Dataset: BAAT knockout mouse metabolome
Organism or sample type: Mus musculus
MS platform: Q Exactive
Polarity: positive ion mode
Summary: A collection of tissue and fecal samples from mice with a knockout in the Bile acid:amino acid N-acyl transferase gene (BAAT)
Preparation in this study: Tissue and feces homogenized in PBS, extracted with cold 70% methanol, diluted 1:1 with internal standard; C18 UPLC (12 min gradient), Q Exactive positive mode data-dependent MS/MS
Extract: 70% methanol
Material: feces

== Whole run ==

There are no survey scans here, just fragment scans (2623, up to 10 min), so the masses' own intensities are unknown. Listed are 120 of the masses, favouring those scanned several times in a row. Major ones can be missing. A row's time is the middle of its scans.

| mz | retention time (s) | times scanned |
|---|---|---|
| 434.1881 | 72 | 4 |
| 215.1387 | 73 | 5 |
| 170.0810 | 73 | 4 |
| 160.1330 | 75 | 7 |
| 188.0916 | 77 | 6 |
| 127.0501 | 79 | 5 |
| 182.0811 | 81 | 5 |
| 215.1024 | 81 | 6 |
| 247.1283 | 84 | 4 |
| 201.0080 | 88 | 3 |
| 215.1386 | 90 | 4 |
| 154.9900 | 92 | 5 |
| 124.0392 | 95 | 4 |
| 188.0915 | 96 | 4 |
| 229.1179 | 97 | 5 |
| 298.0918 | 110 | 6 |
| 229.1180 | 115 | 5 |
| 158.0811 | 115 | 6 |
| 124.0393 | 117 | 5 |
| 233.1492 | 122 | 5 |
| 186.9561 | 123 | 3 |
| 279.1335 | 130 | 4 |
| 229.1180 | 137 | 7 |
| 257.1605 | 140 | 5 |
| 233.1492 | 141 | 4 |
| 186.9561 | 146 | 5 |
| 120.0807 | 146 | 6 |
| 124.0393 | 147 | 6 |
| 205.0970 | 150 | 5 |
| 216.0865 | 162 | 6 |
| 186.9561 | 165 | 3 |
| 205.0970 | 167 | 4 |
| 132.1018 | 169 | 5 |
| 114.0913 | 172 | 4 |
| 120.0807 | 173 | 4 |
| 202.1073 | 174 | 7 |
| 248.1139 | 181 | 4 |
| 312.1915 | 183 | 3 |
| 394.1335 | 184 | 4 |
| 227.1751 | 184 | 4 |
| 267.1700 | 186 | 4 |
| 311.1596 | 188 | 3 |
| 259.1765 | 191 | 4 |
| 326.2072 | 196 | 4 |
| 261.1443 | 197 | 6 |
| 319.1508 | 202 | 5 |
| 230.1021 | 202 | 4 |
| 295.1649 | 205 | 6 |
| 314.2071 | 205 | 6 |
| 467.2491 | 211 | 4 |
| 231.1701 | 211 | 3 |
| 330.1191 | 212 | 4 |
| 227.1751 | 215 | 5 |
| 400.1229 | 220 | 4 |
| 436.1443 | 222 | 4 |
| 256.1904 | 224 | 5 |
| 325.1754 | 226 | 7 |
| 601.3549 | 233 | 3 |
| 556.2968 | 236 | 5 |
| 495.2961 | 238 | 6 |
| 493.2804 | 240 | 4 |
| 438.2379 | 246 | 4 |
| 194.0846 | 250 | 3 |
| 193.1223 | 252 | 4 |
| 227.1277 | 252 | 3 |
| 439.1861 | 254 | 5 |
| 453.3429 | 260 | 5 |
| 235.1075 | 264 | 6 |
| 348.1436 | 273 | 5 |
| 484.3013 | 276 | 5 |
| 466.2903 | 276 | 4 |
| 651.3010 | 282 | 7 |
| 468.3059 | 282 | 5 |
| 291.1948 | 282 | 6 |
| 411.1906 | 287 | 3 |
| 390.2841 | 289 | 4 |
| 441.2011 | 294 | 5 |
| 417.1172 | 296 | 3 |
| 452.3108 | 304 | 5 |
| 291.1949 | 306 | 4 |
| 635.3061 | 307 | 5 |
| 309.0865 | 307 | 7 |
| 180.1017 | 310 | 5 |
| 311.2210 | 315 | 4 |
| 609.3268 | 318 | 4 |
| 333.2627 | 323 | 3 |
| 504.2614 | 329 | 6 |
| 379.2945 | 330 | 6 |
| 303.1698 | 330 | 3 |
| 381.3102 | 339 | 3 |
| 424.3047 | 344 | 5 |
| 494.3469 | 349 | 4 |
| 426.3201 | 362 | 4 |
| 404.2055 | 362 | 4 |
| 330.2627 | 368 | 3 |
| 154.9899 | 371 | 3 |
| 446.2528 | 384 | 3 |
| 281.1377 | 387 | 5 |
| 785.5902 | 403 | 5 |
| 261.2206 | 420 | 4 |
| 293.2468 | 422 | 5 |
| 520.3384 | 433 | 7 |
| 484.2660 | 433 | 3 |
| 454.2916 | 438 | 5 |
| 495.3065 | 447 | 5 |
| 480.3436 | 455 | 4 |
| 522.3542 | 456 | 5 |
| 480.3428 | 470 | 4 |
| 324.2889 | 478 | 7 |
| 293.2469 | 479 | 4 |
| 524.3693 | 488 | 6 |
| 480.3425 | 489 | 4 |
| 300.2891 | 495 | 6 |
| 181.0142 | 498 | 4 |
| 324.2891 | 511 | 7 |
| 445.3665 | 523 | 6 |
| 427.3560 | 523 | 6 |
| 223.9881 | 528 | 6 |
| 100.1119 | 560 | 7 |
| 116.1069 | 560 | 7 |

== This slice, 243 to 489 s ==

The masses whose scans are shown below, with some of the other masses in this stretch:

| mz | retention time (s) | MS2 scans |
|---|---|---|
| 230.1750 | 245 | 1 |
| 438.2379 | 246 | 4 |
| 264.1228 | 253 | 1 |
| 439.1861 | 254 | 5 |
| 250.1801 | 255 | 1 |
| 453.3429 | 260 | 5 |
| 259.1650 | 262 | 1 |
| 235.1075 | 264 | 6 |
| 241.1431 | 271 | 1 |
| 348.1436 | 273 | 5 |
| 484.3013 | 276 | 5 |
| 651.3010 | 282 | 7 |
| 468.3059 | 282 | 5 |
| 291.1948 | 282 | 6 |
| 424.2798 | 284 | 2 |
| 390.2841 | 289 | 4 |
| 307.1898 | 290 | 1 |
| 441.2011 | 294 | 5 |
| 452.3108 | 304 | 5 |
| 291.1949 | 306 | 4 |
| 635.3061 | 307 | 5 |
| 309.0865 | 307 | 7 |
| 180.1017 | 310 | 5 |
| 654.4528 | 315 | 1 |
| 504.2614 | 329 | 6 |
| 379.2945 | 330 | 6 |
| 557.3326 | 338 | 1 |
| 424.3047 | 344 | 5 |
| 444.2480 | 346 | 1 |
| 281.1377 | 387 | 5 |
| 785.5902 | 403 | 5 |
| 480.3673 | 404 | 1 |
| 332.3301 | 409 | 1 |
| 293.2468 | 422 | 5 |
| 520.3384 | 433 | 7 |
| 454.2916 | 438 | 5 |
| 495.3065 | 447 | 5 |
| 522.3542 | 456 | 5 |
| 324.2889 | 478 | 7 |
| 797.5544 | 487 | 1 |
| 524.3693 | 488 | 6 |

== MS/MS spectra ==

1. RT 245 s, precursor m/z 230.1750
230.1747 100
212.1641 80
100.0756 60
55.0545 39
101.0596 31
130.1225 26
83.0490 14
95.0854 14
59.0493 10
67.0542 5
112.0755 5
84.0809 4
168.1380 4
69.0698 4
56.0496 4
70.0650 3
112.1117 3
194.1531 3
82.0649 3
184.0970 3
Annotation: Ion formula C12H24NO3+; adduct and structure open. (p = 1.00).
Peak assignments: 55.0545: C4H7+ loss of C8H17NO3; 56.0496: C3H6N+ loss of C9H18O3; 59.0493: C3H7O+ loss of C9H17NO2; 67.0542: C5H7+ loss of C7H17NO3; 69.0698: C5H9+ loss of C7H15NO3; 70.0650: C4H8N+ loss of C8H16O3; 83.0490: C5H7O+ loss of C7H17NO2; 84.0809: C5H10N+ loss of C7H14O3; 95.0854: C7H11+ loss of C5H13NO3; 100.0756: C5H10NO+ loss of C7H14O2; 101.0596: C5H9O2+ loss of C7H15NO; 112.0755: C6H10NO+ loss of C6H14O2; 112.1117: C7H14N+ loss of C5H10O3; 130.1225: C7H16NO+ loss of C5H8O2; 168.1380: C10H18NO+ loss of C2H6O2; 194.1531: C12H20NO+ loss of 2 H2O; 212.1641: C12H22NO2+ loss of H2O; 230.1747: precursor

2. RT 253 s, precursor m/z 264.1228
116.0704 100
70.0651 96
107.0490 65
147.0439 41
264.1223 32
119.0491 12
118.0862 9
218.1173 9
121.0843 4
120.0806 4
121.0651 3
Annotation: Ion formula C14H18NO4+; adduct and structure open. (p = 1.00). Class: Carboxylic acids and derivatives.
Peak assignments: 70.0651: C4H8N+ loss of C10H10O4; 107.0490: C7H7O+ loss of C7H11NO3; 116.0704: C5H10NO2+ loss of C9H8O2; 118.0862: C5H12NO2+ loss of C9H6O2; 119.0491: C8H7O+ loss of C6H11NO3; 120.0806: C8H10N+ loss of C6H8O4; 147.0439: C9H7O2+ loss of C5H11NO2; 218.1173: C13H16NO2+ loss of CH2O2; 264.1223: precursor

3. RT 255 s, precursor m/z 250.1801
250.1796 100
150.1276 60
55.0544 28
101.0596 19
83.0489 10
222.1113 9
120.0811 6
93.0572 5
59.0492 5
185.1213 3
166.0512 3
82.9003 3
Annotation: Ion formula C15H24NO2+; adduct and structure open. (p = 1.00).
Peak assignments: 55.0544: C4H7+ loss of C11H17NO2; 59.0492: C3H7O+ loss of C12H17NO; 83.0489: C5H7O+ loss of C10H17NO; 101.0596: C5H9O2+ loss of C10H15N; 120.0811: C8H10N+ loss of C7H14O2; 150.1276: C10H16N+ loss of C5H8O2; 250.1796: precursor

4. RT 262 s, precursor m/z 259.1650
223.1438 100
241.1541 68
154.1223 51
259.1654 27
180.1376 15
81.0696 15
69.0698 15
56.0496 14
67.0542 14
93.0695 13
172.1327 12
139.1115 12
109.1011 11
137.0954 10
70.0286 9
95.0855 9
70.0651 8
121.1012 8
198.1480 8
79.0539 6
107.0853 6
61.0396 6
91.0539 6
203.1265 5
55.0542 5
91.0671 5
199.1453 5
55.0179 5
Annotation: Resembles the [M+H]+ spectrum of Dethiobiotin (CC1N=C(O)NC1CCCCCC(=O)O, m/z 215.1390); the precursor differs by +C2H4O. 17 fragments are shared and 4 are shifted. Likely C12H22N2O4, observed as [M+H]+. Treat the relationship as a lead only.
Peak assignments: 55.0179: C3H3O+; 55.0542: C4H7+; 56.0496: C3H6N+; 67.0542: C5H7+ loss of C7H16N2O4; 69.0698: C5H9+ loss of C7H14N2O4; 70.0286: C3H4NO+ loss of C9H19NO3; 70.0651: C4H8N+ loss of C8H15NO4; 79.0539: C6H7+ loss of C6H16N2O4; 81.0696: C6H9+ loss of C6H14N2O4; 91.0539: C7H7+; 93.0695: C7H9+ loss of C5H14N2O4; 95.0855: C7H11+ loss of C5H12N2O4; 107.0853: C8H11+ loss of C4H12N2O4; 109.1011: C8H13+ loss of C4H10N2O4; 137.0954: C9H13O+ loss of C3H10N2O3; 139.1115: C9H15O+ loss of C3H8N2O3; 154.1223: C9H16NO+ loss of C3H7NO3; 180.1376: C11H18NO+ loss of CH5NO3; 198.1480: C11H20NO2+ loss of CH3NO2; 223.1438: C12H19N2O2+ loss of 2 H2O; 241.1541: C12H21N2O3+ loss of H2O; 259.1654: precursor

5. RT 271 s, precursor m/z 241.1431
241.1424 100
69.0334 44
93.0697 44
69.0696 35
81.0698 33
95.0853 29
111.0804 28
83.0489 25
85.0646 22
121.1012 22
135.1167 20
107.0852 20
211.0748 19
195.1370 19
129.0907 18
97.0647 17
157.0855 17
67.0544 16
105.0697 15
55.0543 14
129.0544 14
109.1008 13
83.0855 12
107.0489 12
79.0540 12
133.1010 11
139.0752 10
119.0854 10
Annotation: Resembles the [M+H-H2O]+ spectrum of FA 13:1;O2 (m/z 227.1642); the precursor differs by +O -H2. (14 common, 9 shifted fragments) That gives C13H21O4+. The formula is firmer than the structure.
Peak assignments: 55.0543: C4H7+ loss of C9H14O4; 67.0544: C5H7+ loss of C8H14O4; 69.0334: C4H5O+ loss of C9H16O3; 69.0696: C5H9+ loss of C8H12O4; 79.0540: C6H7+ loss of C7H14O4; 81.0698: C6H9+ loss of C7H12O4; 83.0489: C5H7O+ loss of C8H14O3; 83.0855: C6H11+ loss of C7H10O4; 85.0646: C5H9O+ loss of C8H12O3; 93.0697: C7H9+ loss of C6H12O4; 95.0853: C7H11+ loss of C6H10O4; 97.0647: C6H9O+ loss of C7H12O3; 107.0489: C7H7O+ loss of C6H14O3; 107.0852: C8H11+ loss of C5H10O4; 109.1008: C8H13+ loss of C5H8O4; 111.0804: C7H11O+ loss of C6H10O3; 121.1012: C9H13+ loss of C4H8O4; 129.0544: C6H9O3+ loss of C7H12O; 129.0907: C7H13O2+ loss of C6H8O2; 135.1167: C10H15+ loss of C3H6O4; 139.0752: C8H11O2+ loss of C5H10O2; 195.1370: C12H19O2+ loss of CH2O2; 241.1424: precursor

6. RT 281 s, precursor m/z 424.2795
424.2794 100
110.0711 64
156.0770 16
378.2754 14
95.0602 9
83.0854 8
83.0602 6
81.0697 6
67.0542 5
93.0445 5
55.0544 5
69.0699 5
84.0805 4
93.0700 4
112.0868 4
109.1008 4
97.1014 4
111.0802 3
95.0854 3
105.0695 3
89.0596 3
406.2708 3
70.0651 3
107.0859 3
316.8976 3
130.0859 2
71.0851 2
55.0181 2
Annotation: Ion C22H38N3O5+, likely [M+H]+ of C22H37N3O5; structure open. (p = 0.91). Class: Carboxylic acids and derivatives.
Peak assignments: 55.0544: C4H7+; 67.0542: C5H7+; 69.0699: C5H9+; 70.0651: C4H8N+; 81.0697: C6H9+; 83.0602: C4H7N2+; 83.0854: C6H11+; 84.0805: C5H10N+; 93.0445: C5H5N2+; 93.0700: C7H9+; 95.0602: C5H7N2+; 95.0854: C7H11+; 97.1014: C7H13+; 105.0695: C8H9+; 107.0859: C8H11+; 109.1008: C8H13+; 110.0711: C5H8N3+; 111.0802: C7H11O+; 112.0868: C5H10N3+; 156.0770: C6H10N3O2+; 378.2754: C21H36N3O3+ loss of CH2O2; 406.2708: C22H36N3O4+ loss of H2O; 424.2794: precursor
Chance of each structure for C22H37N3O5 [M+H]+: O=C(O)CCCCCCCCCCCCCCC(=O)NC(Cc1cnc[nH]1)C(=O)O (in silico) (18%); not listed (82%)

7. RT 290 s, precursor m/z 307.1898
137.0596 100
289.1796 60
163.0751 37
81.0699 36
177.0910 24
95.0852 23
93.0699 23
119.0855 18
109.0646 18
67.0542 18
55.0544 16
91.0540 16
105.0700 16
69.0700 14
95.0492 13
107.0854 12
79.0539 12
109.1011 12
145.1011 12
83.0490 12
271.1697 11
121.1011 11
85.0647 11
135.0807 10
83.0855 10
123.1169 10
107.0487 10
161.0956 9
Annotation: Ion formula C18H27O4+; adduct and structure open. (p = 0.99).
Peak assignments: 55.0544: C4H7+; 67.0542: C5H7+; 69.0700: C5H9+; 79.0539: C6H7+; 81.0699: C6H9+; 83.0490: C5H7O+; 83.0855: C6H11+; 85.0647: C5H9O+; 91.0540: C7H7+; 93.0699: C7H9+; 95.0492: C6H7O+; 95.0852: C7H11+; 105.0700: C8H9+; 107.0487: C7H7O+; 107.0854: C8H11+; 109.0646: C7H9O+ loss of C11H18O3; 109.1011: C8H13+ loss of C10H14O4; 119.0855: C9H11+ loss of C9H16O4; 121.1011: C9H13+ loss of C9H14O4; 123.1169: C9H15+ loss of C9H12O4; 135.0807: C9H11O+ loss of C9H16O3; 137.0596: C8H9O2+ loss of C10H18O2; 145.1011: C11H13+ loss of C7H14O4; 161.0956: C11H13O+ loss of C7H14O3; 163.0751: C10H11O2+ loss of C8H16O2; 177.0910: C11H13O2+ loss of C7H14O2; 271.1697: C18H23O2+ loss of 2 H2O; 289.1796: C18H25O3+ loss of H2O

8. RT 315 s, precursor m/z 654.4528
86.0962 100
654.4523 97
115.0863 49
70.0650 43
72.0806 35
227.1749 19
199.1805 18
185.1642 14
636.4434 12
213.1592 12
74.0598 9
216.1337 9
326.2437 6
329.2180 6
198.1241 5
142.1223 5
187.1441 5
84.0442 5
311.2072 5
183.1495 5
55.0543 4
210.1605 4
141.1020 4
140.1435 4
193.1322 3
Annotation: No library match. Tentative formulas, best first: C32H60N7O7+ 0.12. Losses from the precursor: H2O to 636.4434. Small ions: 142.1223 C8H16NO+, 115.0863 C5H11N2O+, 86.0962 C5H12N+, 84.0442 C4H6NO+, 74.0598 C3H8NO+, 72.0806 C4H10N+, 70.0650 C4H8N+. Commonly read as 86.0962 (leucine or isoleucine immonium), 70.0650 (proline immonium), though other structures fit.

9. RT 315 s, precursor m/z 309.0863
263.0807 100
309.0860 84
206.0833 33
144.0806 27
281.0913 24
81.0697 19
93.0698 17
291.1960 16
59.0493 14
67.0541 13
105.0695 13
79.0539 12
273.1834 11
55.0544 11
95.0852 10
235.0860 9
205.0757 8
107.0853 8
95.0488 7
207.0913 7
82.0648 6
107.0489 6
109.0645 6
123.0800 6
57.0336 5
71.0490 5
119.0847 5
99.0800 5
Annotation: Ion C17H13N2O4+, likely [M+H]+ of C17H12N2O4; structure open. (p = 0.82).
Peak assignments: 57.0336: C3H5O+; 67.0541: C5H7+; 79.0539: C6H7+; 95.0488: C6H7O+; 107.0489: C7H7O+; 205.0757: C14H9N2+ loss of C3H4O4; 206.0833: C14H10N2+•; 207.0913: C14H11N2+ loss of C3H2O4; 235.0860: C15H11N2O+ loss of C2H2O3; 263.0807: C16H11N2O2+ loss of CH2O2; 281.0913: C16H13N2O3+ loss of CO; 309.0860: precursor
Chance of each structure for C17H12N2O4 [M+H]+: Flazin, O=C(O)c1cc2c([nH]c3ccccc32)c(-c2ccc(CO)o2)n1 (38%); O=C(O)c1cccc2[nH]c(C=Cc3ccc4c(c3)OOC4)nc12 (16%); Cc1cc2c(o1)c(-c1ccc(C(=O)O)o1)nn2-c1ccccc1 (8%); O=C(O)c1ccc2c(=O)n3c(c(O)c2n1)-c1ccccc1CC3 (3%); not listed (35%)

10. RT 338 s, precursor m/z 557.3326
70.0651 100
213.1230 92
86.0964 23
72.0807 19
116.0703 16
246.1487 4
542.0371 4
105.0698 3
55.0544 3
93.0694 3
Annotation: Ion C30H45N4O6+, likely [M+H]+ of C30H44N4O6; structure open. (p = 0.90). Class: Carboxylic acids and derivatives.
Peak assignments: 70.0651: C4H8N+; 72.0807: C4H10N+; 86.0964: C5H12N+; 116.0703: C5H10NO2+; 213.1230: C10H17N2O3+; 246.1487: C15H20NO2+

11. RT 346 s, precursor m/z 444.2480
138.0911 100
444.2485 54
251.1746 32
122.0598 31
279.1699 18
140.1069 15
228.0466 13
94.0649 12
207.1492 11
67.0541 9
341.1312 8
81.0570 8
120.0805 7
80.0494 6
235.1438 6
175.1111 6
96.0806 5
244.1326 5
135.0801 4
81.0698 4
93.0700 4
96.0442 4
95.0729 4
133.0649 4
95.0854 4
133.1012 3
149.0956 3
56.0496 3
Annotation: Ion C24H34N3O5+; neutral C24H33N3O5, RDBE 10; structure open.
Peak assignments: 67.0541: C5H7+; 80.0494: C5H6N+; 94.0649: C6H8N+; 96.0806: C6H10N+; 120.0805: C8H10N+; 122.0598: C7H8NO+; 135.0801: C9H11O+; 138.0911: C8H12NO+; 140.1069: C8H14NO+; 175.1111: C12H15O+; 207.1492: C12H19N2O+; 235.1438: C13H19N2O2+; 244.1326: C15H18NO2+; 251.1746: C14H23N2O2+ loss of C10H11NO3; 279.1699: C15H23N2O3+ loss of C9H11NO2; 444.2485: precursor

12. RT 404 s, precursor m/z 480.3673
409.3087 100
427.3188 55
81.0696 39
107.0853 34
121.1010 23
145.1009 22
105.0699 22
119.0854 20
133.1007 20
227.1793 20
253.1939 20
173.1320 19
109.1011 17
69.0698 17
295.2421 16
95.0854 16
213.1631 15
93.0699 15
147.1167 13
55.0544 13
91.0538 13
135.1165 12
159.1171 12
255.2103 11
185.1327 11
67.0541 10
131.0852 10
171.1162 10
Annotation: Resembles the [M+NH4]+ spectrum of 3-Dehydrocholic acid (CC(CCC(=O)O)C1CCC2C3C(O)CC4CC(=O)CCC4(C)C3CC(O)C12C, m/z 424.3057); the precursor differs by +C4H8. (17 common, 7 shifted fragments) That gives C28H46O5 ([M+NH4]+). The link is tentative.
Peak assignments: 55.0544: C4H7+; 67.0541: C5H7+; 81.0696: C6H9+; 93.0699: C7H9+; 95.0854: C7H11+; 105.0699: C8H9+; 107.0853: C8H11+; 119.0854: C9H11+; 121.1010: C9H13+; 131.0852: C10H11+; 133.1007: C10H13+; 135.1165: C10H15+; 145.1009: C11H13+; 147.1167: C11H15+; 159.1171: C12H15+; 171.1162: C13H15+; 173.1320: C13H17+; 185.1327: C14H17+; 213.1631: C16H21+; 227.1793: C17H23+; 253.1939: C19H25+; 255.2103: C19H27+; 409.3087: C28H41O2+; 427.3188: C28H43O3+ loss of 2 H2O + NH3

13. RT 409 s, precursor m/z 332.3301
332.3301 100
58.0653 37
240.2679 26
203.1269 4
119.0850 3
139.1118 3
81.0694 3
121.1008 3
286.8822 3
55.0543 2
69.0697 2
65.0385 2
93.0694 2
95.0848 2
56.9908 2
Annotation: Ion formula C23H42N+; adduct and structure open. (p = 0.97). Class: Benzene and substituted derivatives.
Peak assignments: 55.0543: C4H7+; 58.0653: C3H8N+; 65.0385: C5H5+; 69.0697: C5H9+; 81.0694: C6H9+; 93.0694: C7H9+; 95.0848: C7H11+; 119.0850: C9H11+; 121.1008: C9H13+; 240.2679: C16H34N+ loss of C7H8; 332.3301: precursor

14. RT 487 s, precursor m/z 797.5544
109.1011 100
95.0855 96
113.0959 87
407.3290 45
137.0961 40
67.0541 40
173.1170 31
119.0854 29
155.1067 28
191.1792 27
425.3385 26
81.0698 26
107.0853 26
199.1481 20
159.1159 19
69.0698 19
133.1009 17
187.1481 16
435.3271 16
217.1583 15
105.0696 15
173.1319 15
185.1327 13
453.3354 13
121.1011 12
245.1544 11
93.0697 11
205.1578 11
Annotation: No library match. Formula: undetermined. Small ions: 173.1319 C13H17+, 173.1170 C9H17O3+, 159.1159 C12H15+, 155.1067 C9H15O2+, 137.0961 C9H13O+, 133.1009 C10H13+, 121.1011 C9H13+, 119.0854 C9H11+, 113.0959 C7H13O+, 109.1011 C8H13+, 107.0853 C8H11+, 105.0696 C8H9+, 95.0855 C7H11+, 93.0697 C7H9+, 81.0698 C6H9+, 69.0698 C5H9+, 67.0541 C5H7+.

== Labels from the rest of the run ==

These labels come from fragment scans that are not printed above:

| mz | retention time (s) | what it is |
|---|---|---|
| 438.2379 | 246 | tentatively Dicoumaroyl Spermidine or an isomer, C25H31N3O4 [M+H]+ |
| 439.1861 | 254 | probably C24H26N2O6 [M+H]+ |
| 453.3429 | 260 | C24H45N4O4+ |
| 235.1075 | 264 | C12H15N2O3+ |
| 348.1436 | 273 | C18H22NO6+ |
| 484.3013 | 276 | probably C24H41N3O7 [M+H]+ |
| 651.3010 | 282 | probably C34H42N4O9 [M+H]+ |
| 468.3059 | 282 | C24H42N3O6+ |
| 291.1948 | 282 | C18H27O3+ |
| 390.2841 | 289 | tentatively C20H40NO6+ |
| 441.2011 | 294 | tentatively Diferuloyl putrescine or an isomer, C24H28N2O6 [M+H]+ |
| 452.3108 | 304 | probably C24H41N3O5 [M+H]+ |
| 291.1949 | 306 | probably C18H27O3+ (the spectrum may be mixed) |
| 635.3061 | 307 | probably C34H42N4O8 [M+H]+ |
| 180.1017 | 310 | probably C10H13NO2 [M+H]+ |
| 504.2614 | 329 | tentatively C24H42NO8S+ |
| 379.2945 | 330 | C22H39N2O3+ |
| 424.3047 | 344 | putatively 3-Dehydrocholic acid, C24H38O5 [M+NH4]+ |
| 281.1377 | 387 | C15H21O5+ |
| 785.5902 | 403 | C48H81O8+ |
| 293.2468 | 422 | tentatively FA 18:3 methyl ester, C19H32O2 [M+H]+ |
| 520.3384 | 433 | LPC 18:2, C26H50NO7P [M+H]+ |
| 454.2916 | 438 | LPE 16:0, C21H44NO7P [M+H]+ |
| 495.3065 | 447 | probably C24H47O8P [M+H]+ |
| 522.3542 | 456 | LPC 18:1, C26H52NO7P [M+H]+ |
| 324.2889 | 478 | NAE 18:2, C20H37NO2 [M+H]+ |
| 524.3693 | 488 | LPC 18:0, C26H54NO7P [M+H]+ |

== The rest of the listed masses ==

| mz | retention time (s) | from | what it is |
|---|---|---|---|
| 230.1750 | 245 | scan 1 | C12H24NO3+ |
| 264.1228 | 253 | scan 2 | C14H18NO4+ |
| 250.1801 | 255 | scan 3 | C15H24NO2+ |
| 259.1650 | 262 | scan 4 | probably C12H22N2O4 [M+H]+ |
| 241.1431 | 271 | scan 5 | C13H21O4+ |
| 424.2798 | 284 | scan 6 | probably C22H37N3O5 [M+H]+ |
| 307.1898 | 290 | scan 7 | C18H27O4+ |
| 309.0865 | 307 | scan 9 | probably C17H12N2O4 [M+H]+ |
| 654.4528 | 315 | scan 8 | no label |
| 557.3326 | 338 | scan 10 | probably C30H44N4O6 [M+H]+ |
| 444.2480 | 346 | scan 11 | C24H34N3O5+ |
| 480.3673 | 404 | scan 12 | probably C28H46O5 [M+NH4]+ |
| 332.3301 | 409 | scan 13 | C23H42N+ |
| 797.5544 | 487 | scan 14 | no label |